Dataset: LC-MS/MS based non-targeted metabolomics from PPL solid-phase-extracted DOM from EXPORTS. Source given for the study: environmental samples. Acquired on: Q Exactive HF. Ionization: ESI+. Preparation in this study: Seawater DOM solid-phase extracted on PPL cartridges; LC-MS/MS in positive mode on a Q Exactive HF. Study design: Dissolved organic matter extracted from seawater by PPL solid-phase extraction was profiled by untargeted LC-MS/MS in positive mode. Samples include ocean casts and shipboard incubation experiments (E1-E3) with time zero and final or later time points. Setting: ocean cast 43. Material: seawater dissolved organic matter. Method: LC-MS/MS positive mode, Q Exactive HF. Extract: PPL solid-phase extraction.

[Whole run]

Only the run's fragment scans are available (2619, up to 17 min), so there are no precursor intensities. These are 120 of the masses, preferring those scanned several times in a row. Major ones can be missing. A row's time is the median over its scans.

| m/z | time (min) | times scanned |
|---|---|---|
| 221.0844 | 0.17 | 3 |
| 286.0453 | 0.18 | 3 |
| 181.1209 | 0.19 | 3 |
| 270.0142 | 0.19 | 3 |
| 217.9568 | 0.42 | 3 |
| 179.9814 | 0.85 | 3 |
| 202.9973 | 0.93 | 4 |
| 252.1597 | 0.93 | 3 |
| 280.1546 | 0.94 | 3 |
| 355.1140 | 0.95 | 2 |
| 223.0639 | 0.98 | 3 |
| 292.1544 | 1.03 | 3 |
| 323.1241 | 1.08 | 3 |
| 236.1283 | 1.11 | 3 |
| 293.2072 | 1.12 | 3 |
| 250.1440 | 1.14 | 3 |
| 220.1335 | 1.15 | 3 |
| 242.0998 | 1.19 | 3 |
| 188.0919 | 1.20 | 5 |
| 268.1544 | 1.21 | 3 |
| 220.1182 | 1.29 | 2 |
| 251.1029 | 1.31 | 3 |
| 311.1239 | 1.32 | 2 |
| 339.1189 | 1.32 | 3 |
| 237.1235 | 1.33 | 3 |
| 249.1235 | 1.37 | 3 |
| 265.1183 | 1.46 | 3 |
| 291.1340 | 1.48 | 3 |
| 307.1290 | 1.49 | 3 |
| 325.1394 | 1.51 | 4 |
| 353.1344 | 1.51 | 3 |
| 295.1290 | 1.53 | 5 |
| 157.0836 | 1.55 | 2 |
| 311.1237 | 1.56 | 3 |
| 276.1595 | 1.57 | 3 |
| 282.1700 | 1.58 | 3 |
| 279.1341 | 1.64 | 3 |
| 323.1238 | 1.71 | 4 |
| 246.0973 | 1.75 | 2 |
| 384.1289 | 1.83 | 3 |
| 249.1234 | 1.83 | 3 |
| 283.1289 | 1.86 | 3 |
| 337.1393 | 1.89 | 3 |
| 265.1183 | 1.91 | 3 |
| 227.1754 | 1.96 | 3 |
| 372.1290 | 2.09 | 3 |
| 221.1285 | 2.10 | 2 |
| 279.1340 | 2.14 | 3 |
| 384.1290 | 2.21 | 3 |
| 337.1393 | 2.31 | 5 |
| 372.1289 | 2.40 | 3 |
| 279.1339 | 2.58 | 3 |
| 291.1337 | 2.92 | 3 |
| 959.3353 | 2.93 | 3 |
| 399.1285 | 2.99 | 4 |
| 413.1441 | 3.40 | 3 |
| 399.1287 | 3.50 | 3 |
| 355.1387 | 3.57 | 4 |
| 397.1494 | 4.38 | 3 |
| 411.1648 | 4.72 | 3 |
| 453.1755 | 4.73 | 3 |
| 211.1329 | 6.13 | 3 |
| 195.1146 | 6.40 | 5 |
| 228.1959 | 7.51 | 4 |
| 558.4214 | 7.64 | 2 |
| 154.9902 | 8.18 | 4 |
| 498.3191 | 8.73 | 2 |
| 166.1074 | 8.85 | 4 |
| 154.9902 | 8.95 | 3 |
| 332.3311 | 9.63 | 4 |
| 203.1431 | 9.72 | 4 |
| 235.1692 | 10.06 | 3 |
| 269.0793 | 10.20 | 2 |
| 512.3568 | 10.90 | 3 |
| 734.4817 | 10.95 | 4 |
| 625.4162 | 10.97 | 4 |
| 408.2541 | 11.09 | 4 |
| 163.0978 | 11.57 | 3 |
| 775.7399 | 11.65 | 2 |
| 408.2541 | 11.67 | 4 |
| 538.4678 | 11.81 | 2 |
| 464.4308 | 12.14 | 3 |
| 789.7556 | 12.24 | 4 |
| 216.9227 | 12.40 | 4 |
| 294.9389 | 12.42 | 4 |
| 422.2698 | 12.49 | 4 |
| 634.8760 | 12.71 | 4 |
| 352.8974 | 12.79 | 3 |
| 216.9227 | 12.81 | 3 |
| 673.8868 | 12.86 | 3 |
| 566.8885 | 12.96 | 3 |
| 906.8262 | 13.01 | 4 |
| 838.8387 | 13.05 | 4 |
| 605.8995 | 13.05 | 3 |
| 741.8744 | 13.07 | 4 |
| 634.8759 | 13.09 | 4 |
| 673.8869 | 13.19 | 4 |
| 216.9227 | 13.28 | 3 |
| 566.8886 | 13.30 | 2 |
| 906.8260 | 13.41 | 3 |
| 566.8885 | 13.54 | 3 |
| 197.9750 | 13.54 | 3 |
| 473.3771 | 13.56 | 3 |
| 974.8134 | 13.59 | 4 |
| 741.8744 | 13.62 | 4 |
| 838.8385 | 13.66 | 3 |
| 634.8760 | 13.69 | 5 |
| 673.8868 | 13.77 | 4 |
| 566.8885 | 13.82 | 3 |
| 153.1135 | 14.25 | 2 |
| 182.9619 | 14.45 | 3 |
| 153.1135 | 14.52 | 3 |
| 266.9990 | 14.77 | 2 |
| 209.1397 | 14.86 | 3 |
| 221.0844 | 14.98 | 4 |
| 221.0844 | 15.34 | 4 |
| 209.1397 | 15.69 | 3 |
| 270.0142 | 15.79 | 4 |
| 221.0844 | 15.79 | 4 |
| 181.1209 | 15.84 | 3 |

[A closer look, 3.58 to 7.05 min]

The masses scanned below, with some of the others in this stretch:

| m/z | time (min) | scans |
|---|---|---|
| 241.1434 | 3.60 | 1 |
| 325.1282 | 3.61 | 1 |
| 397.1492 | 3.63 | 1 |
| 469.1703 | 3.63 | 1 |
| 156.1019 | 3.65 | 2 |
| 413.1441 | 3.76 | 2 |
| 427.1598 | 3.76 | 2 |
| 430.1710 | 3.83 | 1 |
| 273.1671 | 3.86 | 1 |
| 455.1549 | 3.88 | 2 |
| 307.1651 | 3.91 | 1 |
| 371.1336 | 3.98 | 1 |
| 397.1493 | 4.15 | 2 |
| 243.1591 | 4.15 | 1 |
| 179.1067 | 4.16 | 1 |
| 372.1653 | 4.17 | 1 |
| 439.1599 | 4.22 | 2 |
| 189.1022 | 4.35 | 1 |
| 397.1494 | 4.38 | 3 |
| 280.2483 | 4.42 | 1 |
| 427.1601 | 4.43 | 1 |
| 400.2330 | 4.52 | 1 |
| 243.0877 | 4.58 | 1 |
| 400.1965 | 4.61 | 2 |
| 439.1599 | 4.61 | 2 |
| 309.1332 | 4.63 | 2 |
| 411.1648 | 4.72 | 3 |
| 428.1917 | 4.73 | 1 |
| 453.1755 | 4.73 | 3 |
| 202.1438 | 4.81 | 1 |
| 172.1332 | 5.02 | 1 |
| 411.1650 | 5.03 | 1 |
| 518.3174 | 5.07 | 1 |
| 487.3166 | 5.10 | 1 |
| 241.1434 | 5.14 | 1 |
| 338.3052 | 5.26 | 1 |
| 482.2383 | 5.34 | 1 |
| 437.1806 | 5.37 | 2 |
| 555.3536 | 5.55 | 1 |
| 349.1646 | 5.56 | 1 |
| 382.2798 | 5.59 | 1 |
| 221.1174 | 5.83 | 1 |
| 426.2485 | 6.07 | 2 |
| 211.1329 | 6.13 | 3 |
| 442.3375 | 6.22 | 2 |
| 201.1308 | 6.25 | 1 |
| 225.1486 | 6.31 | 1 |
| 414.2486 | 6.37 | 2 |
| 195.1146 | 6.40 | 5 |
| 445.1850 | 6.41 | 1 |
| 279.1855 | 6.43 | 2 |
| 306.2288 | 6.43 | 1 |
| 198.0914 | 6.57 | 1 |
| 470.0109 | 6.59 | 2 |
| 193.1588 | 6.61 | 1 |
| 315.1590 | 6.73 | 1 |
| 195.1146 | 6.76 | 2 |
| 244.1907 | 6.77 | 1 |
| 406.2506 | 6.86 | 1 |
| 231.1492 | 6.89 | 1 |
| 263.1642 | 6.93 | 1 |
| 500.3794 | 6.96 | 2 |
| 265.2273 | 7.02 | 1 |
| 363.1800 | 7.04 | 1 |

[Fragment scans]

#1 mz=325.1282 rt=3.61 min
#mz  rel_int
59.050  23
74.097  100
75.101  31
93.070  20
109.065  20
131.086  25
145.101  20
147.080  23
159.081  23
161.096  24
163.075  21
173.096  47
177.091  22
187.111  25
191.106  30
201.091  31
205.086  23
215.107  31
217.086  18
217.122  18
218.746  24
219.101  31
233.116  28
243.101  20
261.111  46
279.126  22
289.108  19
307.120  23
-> Ion C16H21O7+, likely [M+H]+ of C16H20O7; structure open. Confidence 0.97.
Assigned peaks:
- 59.050 C3H7O+
- 93.070 C7H9+
- 109.065 C7H9O+
- 131.086 C10H11+ loss of C6H10O7
- 145.101 C11H13+ loss of C5H8O7
- 147.080 C10H11O+ loss of C6H10O6
- 159.081 C11H11O+ loss of C5H10O6
- 161.096 C11H13O+ loss of C5H8O6
- 163.075 C10H11O2+ loss of C6H10O5
- 173.096 C12H13O+ loss of C4H8O6
- 177.091 C11H13O2+ loss of C5H8O5
- 201.091 C13H13O2+ loss of C3H8O5
- 205.086 C12H13O3+ loss of C4H8O4
- 215.107 C14H15O2+ loss of C2H6O5
- 217.086 C13H13O3+ loss of C3H8O4
- 217.122 C14H17O2+ loss of C2H4O5
- 219.101 C13H15O3+ loss of C3H6O4
- 289.108 C16H17O5+ loss of 2 H2O

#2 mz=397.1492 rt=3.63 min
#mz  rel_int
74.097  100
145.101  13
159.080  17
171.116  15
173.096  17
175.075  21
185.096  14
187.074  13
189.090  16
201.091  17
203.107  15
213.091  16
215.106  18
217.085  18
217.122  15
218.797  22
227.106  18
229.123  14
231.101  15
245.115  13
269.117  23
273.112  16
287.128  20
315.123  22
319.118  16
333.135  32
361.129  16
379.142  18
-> Ion C19H25O9+, likely [M+H]+ of C19H24O9; structure open. Confidence 0.91.
Assigned peaks:
- 145.101 C11H13+
- 171.116 C13H15+
- 173.096 C12H13O+
- 175.075 C11H11O2+
- 203.107 C13H15O2+ loss of C6H10O7
- 213.091 C14H13O2+ loss of C5H12O7
- 217.122 C14H17O2+ loss of C5H8O7
- 229.123 C15H17O2+ loss of C4H8O7
- 231.101 C14H15O3+ loss of C5H10O6
- 269.117 C17H17O3+
- 273.112 C16H17O4+ loss of C3H8O5
- 287.128 C17H19O4+ loss of C2H6O5
- 315.123 C18H19O5+
- 319.118 C17H19O6+ loss of C2H6O3
- 333.135 C18H21O6+ loss of CH2O2 + H2O
- 361.129 C19H21O7+ loss of 2 H2O

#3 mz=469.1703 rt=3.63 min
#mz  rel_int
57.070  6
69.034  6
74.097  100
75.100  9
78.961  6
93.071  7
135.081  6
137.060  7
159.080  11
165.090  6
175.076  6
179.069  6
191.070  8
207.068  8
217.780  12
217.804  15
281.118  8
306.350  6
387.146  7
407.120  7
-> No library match. Formula: undetermined. Small ions: 135.081 C9H11O+, 74.097 C4H12N+, 57.070 C4H9+.

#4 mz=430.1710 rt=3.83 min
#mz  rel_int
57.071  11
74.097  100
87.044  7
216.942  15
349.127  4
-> Ion formula probably C19H28NO10+. Confidence 0.50.
Assigned peaks:
- 57.071 C4H9+
- 87.044 C4H7O2+

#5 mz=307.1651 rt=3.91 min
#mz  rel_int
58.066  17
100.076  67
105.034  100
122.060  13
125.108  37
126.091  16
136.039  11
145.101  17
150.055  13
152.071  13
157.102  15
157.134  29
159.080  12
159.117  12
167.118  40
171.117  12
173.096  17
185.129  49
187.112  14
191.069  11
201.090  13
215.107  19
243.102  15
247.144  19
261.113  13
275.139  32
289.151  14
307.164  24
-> Ion C16H23N2O4+, likely [M+H]+ of C16H22N2O4; structure open. Confidence 0.77.
Assigned peaks:
- 58.066 C3H8N+
- 100.076 C5H10NO+
- 105.034 C7H5O+
- 122.060 C7H8NO+ loss of C9H15NO3
- 125.108 C7H13N2+ loss of C9H10O4
- 126.091 C7H12NO+ loss of C9H11NO3
- 136.039 C7H6NO2+ loss of C9H17NO2
- 145.101 C11H13+ loss of C5H10N2O4
- 150.055 C8H8NO2+ loss of C8H15NO2
- 152.071 C8H10NO2+ loss of C8H13NO2
- 157.102 C12H13+ loss of C4H10N2O4
- 157.134 C8H17N2O+ loss of C8H6O3
- 159.080 C11H11O+ loss of C5H12N2O3
- 159.117 C12H15+ loss of C4H8N2O4
- 167.118 C9H15N2O+ loss of C7H8O3
- 171.117 C13H15+ loss of C3H8N2O4
- 173.096 C12H13O+ loss of C4H10N2O3
- 185.129 C9H17N2O2+ loss of C7H6O2
- 187.112 C13H15O+ loss of C3H8N2O3
- 215.107 C14H15O2+ loss of C2H8N2O2
- 243.102 C15H15O3+
- 247.144 C14H19N2O2+ loss of C2H4O2
- 261.113 C15H17O4+ loss of CH6N2
- 275.139 C15H19N2O3+ loss of CH4O
- 307.164 precursor

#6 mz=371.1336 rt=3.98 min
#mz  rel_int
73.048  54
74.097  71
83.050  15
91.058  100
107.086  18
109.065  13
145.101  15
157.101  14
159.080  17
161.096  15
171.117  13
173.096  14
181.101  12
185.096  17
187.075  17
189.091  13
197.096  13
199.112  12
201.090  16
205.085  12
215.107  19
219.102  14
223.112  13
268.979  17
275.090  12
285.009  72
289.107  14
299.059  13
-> Ion formula probably C17H23O9+. This spectrum alone may not be enough to confirm it.

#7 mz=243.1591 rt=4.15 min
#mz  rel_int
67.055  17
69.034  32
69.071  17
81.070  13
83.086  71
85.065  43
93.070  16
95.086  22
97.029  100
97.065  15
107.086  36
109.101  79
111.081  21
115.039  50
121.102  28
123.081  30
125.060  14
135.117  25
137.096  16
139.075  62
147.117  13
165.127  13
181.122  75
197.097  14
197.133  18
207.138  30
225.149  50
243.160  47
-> Ion C13H23O4+, likely [M+H]+ of C13H22O4; structure open. Confidence 0.79.
Assigned peaks:
- 67.055 C5H7+ loss of C8H16O4
- 69.034 C4H5O+ loss of C9H18O3
- 69.071 C5H9+ loss of C8H14O4
- 81.070 C6H9+ loss of C7H14O4
- 83.086 C6H11+ loss of C7H12O4
- 85.065 C5H9O+ loss of C8H14O3
- 93.070 C7H9+ loss of C6H14O4
- 95.086 C7H11+ loss of C6H12O4
- 97.029 C5H5O2+ loss of C8H18O2
- 97.065 C6H9O+ loss of C7H14O3
- 107.086 C8H11+ loss of C5H12O4
- 109.101 C8H13+ loss of C5H10O4
- 111.081 C7H11O+ loss of C6H12O3
- 115.039 C5H7O3+ loss of C8H16O
- 121.102 C9H13+ loss of C4H10O4
- 123.081 C8H11O+ loss of C5H12O3
- 125.060 C7H9O2+ loss of C6H14O2
- 135.117 C10H15+ loss of C3H8O4
- 137.096 C9H13O+ loss of C4H10O3
- 139.075 C8H11O2+ loss of C5H12O2
- 147.117 C11H15+
- 165.127 C11H17O+ loss of C2H6O3
- 181.122 C11H17O2+ loss of C2H6O2
- 207.138 C13H19O2+ loss of 2 H2O
- 225.149 C13H21O3+ loss of H2O
- 243.160 precursor

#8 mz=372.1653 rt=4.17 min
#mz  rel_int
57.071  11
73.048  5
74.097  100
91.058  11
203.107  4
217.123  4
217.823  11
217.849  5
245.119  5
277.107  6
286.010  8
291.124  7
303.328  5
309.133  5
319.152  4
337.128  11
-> Composition C17H26NO8+; not identified further. Confidence 0.95.
Assigned peaks:
- 57.071 C4H9+
- 203.107 C13H15O2+ loss of C4H11NO6
- 217.123 C14H17O2+ loss of C3H9NO6
- 277.107 C15H17O5+
- 291.124 C16H19O5+
- 309.133 C16H21O6+ loss of CH5NO2

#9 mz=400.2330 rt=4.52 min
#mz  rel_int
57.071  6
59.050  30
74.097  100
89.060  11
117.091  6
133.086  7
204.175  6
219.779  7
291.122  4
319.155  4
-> Composition C20H34NO7+; not identified further. This ion alone may not settle the call. Confidence 0.91.
Assigned peaks:
- 57.071 C4H9+
- 59.050 C3H7O+
- 74.097 C4H12N+
- 89.060 C4H9O2+
- 117.091 C6H13O2+
- 133.086 C6H13O3+
- 204.175 C14H22N+ loss of C6H12O7
- 319.155 C18H23O5+

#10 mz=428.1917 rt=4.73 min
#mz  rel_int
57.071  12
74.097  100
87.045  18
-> Composition C20H30NO9+; not identified further. This ion alone may not settle the call. Confidence 0.94.
Assigned peaks:
- 57.071 C4H9+
- 87.045 C4H7O2+

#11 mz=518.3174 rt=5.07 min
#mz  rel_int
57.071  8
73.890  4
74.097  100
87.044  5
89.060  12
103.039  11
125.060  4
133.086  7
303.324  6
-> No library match. Formula candidates: C22H48NO12+ 0.62. Assuming C22H48NO12+: assigned product ions: 133.086 C6H13O3+, 125.060 C7H9O2+, 103.039 C4H7O3+, 89.060 C4H9O2+, 87.044 C4H7O2+, 57.071 C4H9+.

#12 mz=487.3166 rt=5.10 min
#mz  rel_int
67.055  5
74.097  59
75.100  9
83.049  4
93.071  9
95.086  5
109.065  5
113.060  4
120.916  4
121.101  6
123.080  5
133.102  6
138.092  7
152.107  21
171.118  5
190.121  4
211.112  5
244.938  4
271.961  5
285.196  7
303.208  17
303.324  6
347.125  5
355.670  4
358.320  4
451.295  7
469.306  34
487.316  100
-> Composition C28H43N2O5+; not identified further. Confidence 0.98.
Assigned peaks:
- 67.055 C5H7+
- 74.097 C4H12N+
- 83.049 C5H7O+
- 93.071 C7H9+
- 95.086 C7H11+
- 109.065 C7H9O+
- 113.060 C6H9O2+
- 121.101 C9H13+
- 123.080 C8H11O+
- 133.102 C10H13+
- 138.092 C8H12NO+
- 152.107 C9H14NO+
- 171.118 C13H15+
- 211.112 C15H15O+
- 303.208 C18H27N2O2+ loss of C10H16O3
- 487.316 precursor

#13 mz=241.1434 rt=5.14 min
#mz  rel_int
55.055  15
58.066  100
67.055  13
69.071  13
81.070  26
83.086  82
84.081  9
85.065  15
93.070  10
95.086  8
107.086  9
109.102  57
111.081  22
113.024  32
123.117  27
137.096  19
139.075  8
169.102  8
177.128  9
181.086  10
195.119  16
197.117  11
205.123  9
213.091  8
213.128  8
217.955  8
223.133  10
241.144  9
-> Composition C13H21O4+; not identified further. Confidence 1.00.
Assigned peaks:
- 55.055 C4H7+ loss of C9H14O4
- 67.055 C5H7+ loss of C8H14O4
- 69.071 C5H9+ loss of C8H12O4
- 81.070 C6H9+ loss of C7H12O4
- 83.086 C6H11+ loss of C7H10O4
- 85.065 C5H9O+ loss of C8H12O3
- 93.070 C7H9+ loss of C6H12O4
- 95.086 C7H11+ loss of C6H10O4
- 107.086 C8H11+ loss of C5H10O4
- 109.102 C8H13+ loss of C5H8O4
- 111.081 C7H11O+ loss of C6H10O3
- 113.024 C5H5O3+ loss of C8H16O
- 123.117 C9H15+ loss of C4H6O4
- 137.096 C9H13O+ loss of C4H8O3
- 139.075 C8H11O2+ loss of C5H10O2
- 169.102 C13H13+
- 177.128 C12H17O+ loss of CH2O2 + H2O
- 181.086 C10H13O3+ loss of C3H8O
- 197.117 C11H17O3+ loss of C2H4O
- 205.123 C13H17O2+ loss of 2 H2O
- 223.133 C13H19O3+ loss of H2O
- 241.144 precursor

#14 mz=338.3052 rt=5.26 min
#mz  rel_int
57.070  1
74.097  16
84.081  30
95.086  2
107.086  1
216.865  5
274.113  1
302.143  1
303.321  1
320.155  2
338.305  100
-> Composition C21H40NO2+; not identified further. Confidence 0.97.
Assigned peaks:
- 57.070 C4H9+
- 74.097 C4H12N+
- 84.081 C5H10N+
- 95.086 C7H11+
- 107.086 C8H11+
- 338.305 precursor

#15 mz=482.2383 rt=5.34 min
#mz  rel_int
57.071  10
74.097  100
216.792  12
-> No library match. Formula candidates: C24H36NO9+ 0.19. Small ions: 74.097 C4H12N+.

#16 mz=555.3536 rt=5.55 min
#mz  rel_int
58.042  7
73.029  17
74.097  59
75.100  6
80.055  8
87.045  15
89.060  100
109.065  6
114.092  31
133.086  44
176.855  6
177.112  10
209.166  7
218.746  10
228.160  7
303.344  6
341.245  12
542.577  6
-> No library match. Formula: undetermined. Small ions: 114.092 C6H12NO+, 109.065 C7H9O+, 89.060 C4H9O2+, 87.045 C4H7O2+, 74.097 C4H12N+, 73.029 C3H5O2+. Commonly read as 89.060 (polyethylene glycol unit), though other structures fit.

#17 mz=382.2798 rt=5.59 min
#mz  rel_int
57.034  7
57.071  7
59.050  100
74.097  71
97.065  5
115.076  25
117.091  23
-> Composition C18H40NO7+; not identified further. Confidence 0.97. Class: Organooxygen compounds.
Assigned peaks:
- 57.034 C3H5O+
- 57.071 C4H9+
- 59.050 C3H7O+
- 97.065 C6H9O+
- 115.076 C6H11O2+
- 117.091 C6H13O2+

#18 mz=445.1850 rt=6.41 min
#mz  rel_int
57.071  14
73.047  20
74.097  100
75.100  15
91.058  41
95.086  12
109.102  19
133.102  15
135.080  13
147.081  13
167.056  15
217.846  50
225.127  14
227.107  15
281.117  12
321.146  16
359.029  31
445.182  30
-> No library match. Formula: undetermined. Small ions: 147.081 C10H11O+, 133.102 C10H13+, 109.102 C8H13+, 95.086 C7H11+, 74.097 C4H12N+.

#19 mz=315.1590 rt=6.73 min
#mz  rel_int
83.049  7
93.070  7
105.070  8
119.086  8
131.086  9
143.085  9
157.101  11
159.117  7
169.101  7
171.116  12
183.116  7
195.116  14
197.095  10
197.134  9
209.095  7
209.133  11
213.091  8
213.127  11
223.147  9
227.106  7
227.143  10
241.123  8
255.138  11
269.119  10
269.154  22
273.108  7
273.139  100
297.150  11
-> Composition C19H23O4+; not identified further.

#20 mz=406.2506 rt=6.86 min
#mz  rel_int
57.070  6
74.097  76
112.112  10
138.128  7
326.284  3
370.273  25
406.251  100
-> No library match. Formula: undetermined. Small ions: 138.128 C9H16N+, 112.112 C7H14N+, 74.097 C4H12N+, 57.070 C4H9+.

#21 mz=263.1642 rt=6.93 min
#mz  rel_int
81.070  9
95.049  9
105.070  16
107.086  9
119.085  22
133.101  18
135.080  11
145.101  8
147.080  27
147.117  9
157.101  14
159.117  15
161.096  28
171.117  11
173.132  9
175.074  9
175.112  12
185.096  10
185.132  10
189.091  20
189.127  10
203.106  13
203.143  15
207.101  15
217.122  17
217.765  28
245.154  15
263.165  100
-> Composition C16H23O3+; not identified further. Confidence 1.00.
Assigned peaks:
- 81.070 C6H9+ loss of C10H14O3
- 95.049 C6H7O+ loss of C10H16O2
- 105.070 C8H9+ loss of C8H14O3
- 107.086 C8H11+ loss of C8H12O3
- 119.085 C9H11+ loss of C7H12O3
- 133.101 C10H13+ loss of C6H10O3
- 135.080 C9H11O+ loss of C7H12O2
- 145.101 C11H13+ loss of C5H10O3
- 147.080 C10H11O+ loss of C6H12O2
- 147.117 C11H15+ loss of C5H8O3
- 157.101 C12H13+ loss of C4H10O3
- 159.117 C12H15+ loss of C4H8O3
- 161.096 C11H13O+ loss of C5H10O2
- 171.117 C13H15+ loss of C3H8O3
- 173.132 C13H17+ loss of C3H6O3
- 175.112 C12H15O+ loss of C4H8O2
- 185.096 C13H13O+
- 189.091 C12H13O2+ loss of C4H10O
- 189.127 C13H17O+ loss of C3H6O2
- 203.106 C13H15O2+ loss of C3H8O
- 203.143 C14H19O+ loss of C2H4O2
- 217.122 C14H17O2+ loss of C2H6O
- 245.154 C16H21O2+ loss of H2O
- 263.165 precursor

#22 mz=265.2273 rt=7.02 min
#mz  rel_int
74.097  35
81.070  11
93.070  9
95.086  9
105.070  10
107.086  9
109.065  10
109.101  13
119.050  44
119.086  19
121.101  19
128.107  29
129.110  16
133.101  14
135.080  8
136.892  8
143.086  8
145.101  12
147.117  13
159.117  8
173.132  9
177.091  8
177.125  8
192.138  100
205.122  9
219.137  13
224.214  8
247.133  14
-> Ion formula probably C16H29N2O+. This ion alone may not settle the call. Confidence 0.59.
Assigned peaks:
- 74.097 C4H12N+ loss of C12H17NO
- 81.070 C6H9+ loss of C10H20N2O
- 93.070 C7H9+ loss of C9H20N2O
- 95.086 C7H11+ loss of C9H18N2O
- 105.070 C8H9+ loss of C8H20N2O
- 107.086 C8H11+ loss of C8H18N2O
- 109.065 C7H9O+ loss of C9H20N2
- 109.101 C8H13+ loss of C8H16N2O
- 119.050 C8H7O+
- 119.086 C9H11+ loss of C7H18N2O
- 121.101 C9H13+ loss of C7H16N2O
- 128.107 C7H14NO+ loss of C9H15N
- 133.101 C10H13+ loss of C6H16N2O
- 135.080 C9H11O+ loss of C7H18N2
- 143.086 C11H11+
- 145.101 C11H13+
- 147.117 C11H15+ loss of C5H14N2O
- 173.132 C13H17+
- 192.138 C12H18NO+ loss of C4H11N

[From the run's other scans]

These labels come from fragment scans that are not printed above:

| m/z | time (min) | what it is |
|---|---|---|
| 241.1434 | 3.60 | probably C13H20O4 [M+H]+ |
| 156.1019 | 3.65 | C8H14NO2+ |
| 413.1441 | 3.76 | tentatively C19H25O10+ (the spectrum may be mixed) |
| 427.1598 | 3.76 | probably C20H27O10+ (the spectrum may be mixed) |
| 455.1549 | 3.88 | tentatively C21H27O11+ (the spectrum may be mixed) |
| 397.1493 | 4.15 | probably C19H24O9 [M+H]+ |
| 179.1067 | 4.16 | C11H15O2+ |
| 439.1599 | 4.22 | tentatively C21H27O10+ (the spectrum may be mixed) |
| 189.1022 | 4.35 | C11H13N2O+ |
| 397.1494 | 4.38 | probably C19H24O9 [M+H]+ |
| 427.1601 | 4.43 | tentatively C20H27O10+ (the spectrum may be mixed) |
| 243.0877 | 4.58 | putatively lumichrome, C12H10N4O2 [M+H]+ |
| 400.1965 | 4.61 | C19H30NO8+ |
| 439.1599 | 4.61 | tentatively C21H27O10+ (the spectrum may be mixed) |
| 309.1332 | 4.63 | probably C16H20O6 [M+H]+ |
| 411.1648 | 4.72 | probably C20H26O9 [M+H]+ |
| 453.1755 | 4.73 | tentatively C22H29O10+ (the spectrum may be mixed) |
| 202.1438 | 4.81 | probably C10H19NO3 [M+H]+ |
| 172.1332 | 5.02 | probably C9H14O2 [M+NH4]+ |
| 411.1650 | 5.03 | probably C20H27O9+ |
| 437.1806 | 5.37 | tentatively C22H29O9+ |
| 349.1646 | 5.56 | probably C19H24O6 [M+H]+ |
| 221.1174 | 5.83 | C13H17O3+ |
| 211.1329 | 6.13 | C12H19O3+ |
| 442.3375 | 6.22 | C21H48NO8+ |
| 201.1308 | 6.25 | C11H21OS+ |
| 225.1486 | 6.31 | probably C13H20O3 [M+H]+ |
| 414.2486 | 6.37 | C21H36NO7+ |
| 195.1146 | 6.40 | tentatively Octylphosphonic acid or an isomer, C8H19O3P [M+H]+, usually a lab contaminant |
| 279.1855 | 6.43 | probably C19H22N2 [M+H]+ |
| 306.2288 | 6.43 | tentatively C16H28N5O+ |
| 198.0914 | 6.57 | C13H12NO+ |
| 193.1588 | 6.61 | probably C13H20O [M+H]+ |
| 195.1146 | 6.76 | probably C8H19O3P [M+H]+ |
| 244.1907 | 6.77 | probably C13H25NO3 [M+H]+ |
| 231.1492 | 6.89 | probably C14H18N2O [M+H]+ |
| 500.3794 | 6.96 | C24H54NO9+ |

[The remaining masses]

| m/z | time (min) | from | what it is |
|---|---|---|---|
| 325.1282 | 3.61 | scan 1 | probably C16H20O7 [M+H]+ |
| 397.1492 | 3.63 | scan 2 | probably C19H24O9 [M+H]+ |
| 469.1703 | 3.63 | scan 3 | unknown |
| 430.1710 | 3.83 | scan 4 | tentatively C19H28NO10+ |
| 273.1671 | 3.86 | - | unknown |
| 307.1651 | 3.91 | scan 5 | probably C16H22N2O4 [M+H]+ |
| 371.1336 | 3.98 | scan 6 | tentatively C17H23O9+ |
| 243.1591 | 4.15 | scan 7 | probably C13H22O4 [M+H]+ |
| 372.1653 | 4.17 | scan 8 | C17H26NO8+ |
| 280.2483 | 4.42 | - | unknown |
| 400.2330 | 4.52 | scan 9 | probably C20H34NO7+ |
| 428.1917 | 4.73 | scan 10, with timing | probably [M+NH4]+ of the molecule that gives 411.1648 (C20H26O9) |
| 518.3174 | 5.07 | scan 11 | unknown |
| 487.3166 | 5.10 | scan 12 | C28H43N2O5+ |
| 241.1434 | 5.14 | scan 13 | C13H21O4+ |
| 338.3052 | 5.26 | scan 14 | C21H40NO2+ |
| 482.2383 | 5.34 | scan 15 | unknown |
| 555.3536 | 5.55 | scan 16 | unknown |
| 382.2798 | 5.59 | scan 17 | C18H40NO7+ |
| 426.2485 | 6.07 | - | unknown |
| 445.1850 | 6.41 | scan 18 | unknown |
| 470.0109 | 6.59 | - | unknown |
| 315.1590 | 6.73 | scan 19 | probably C19H23O4+ |
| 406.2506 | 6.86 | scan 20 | unknown |
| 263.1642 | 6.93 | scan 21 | C16H23O3+ |
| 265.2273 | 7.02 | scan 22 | tentatively C16H29N2O+ |
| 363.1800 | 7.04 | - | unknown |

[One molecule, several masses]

- At 4.72 min, 2 masses probably come from one molecule, C20H26O9: 411.1648 [M+H]+ and 428.1917 [M+NH4]+.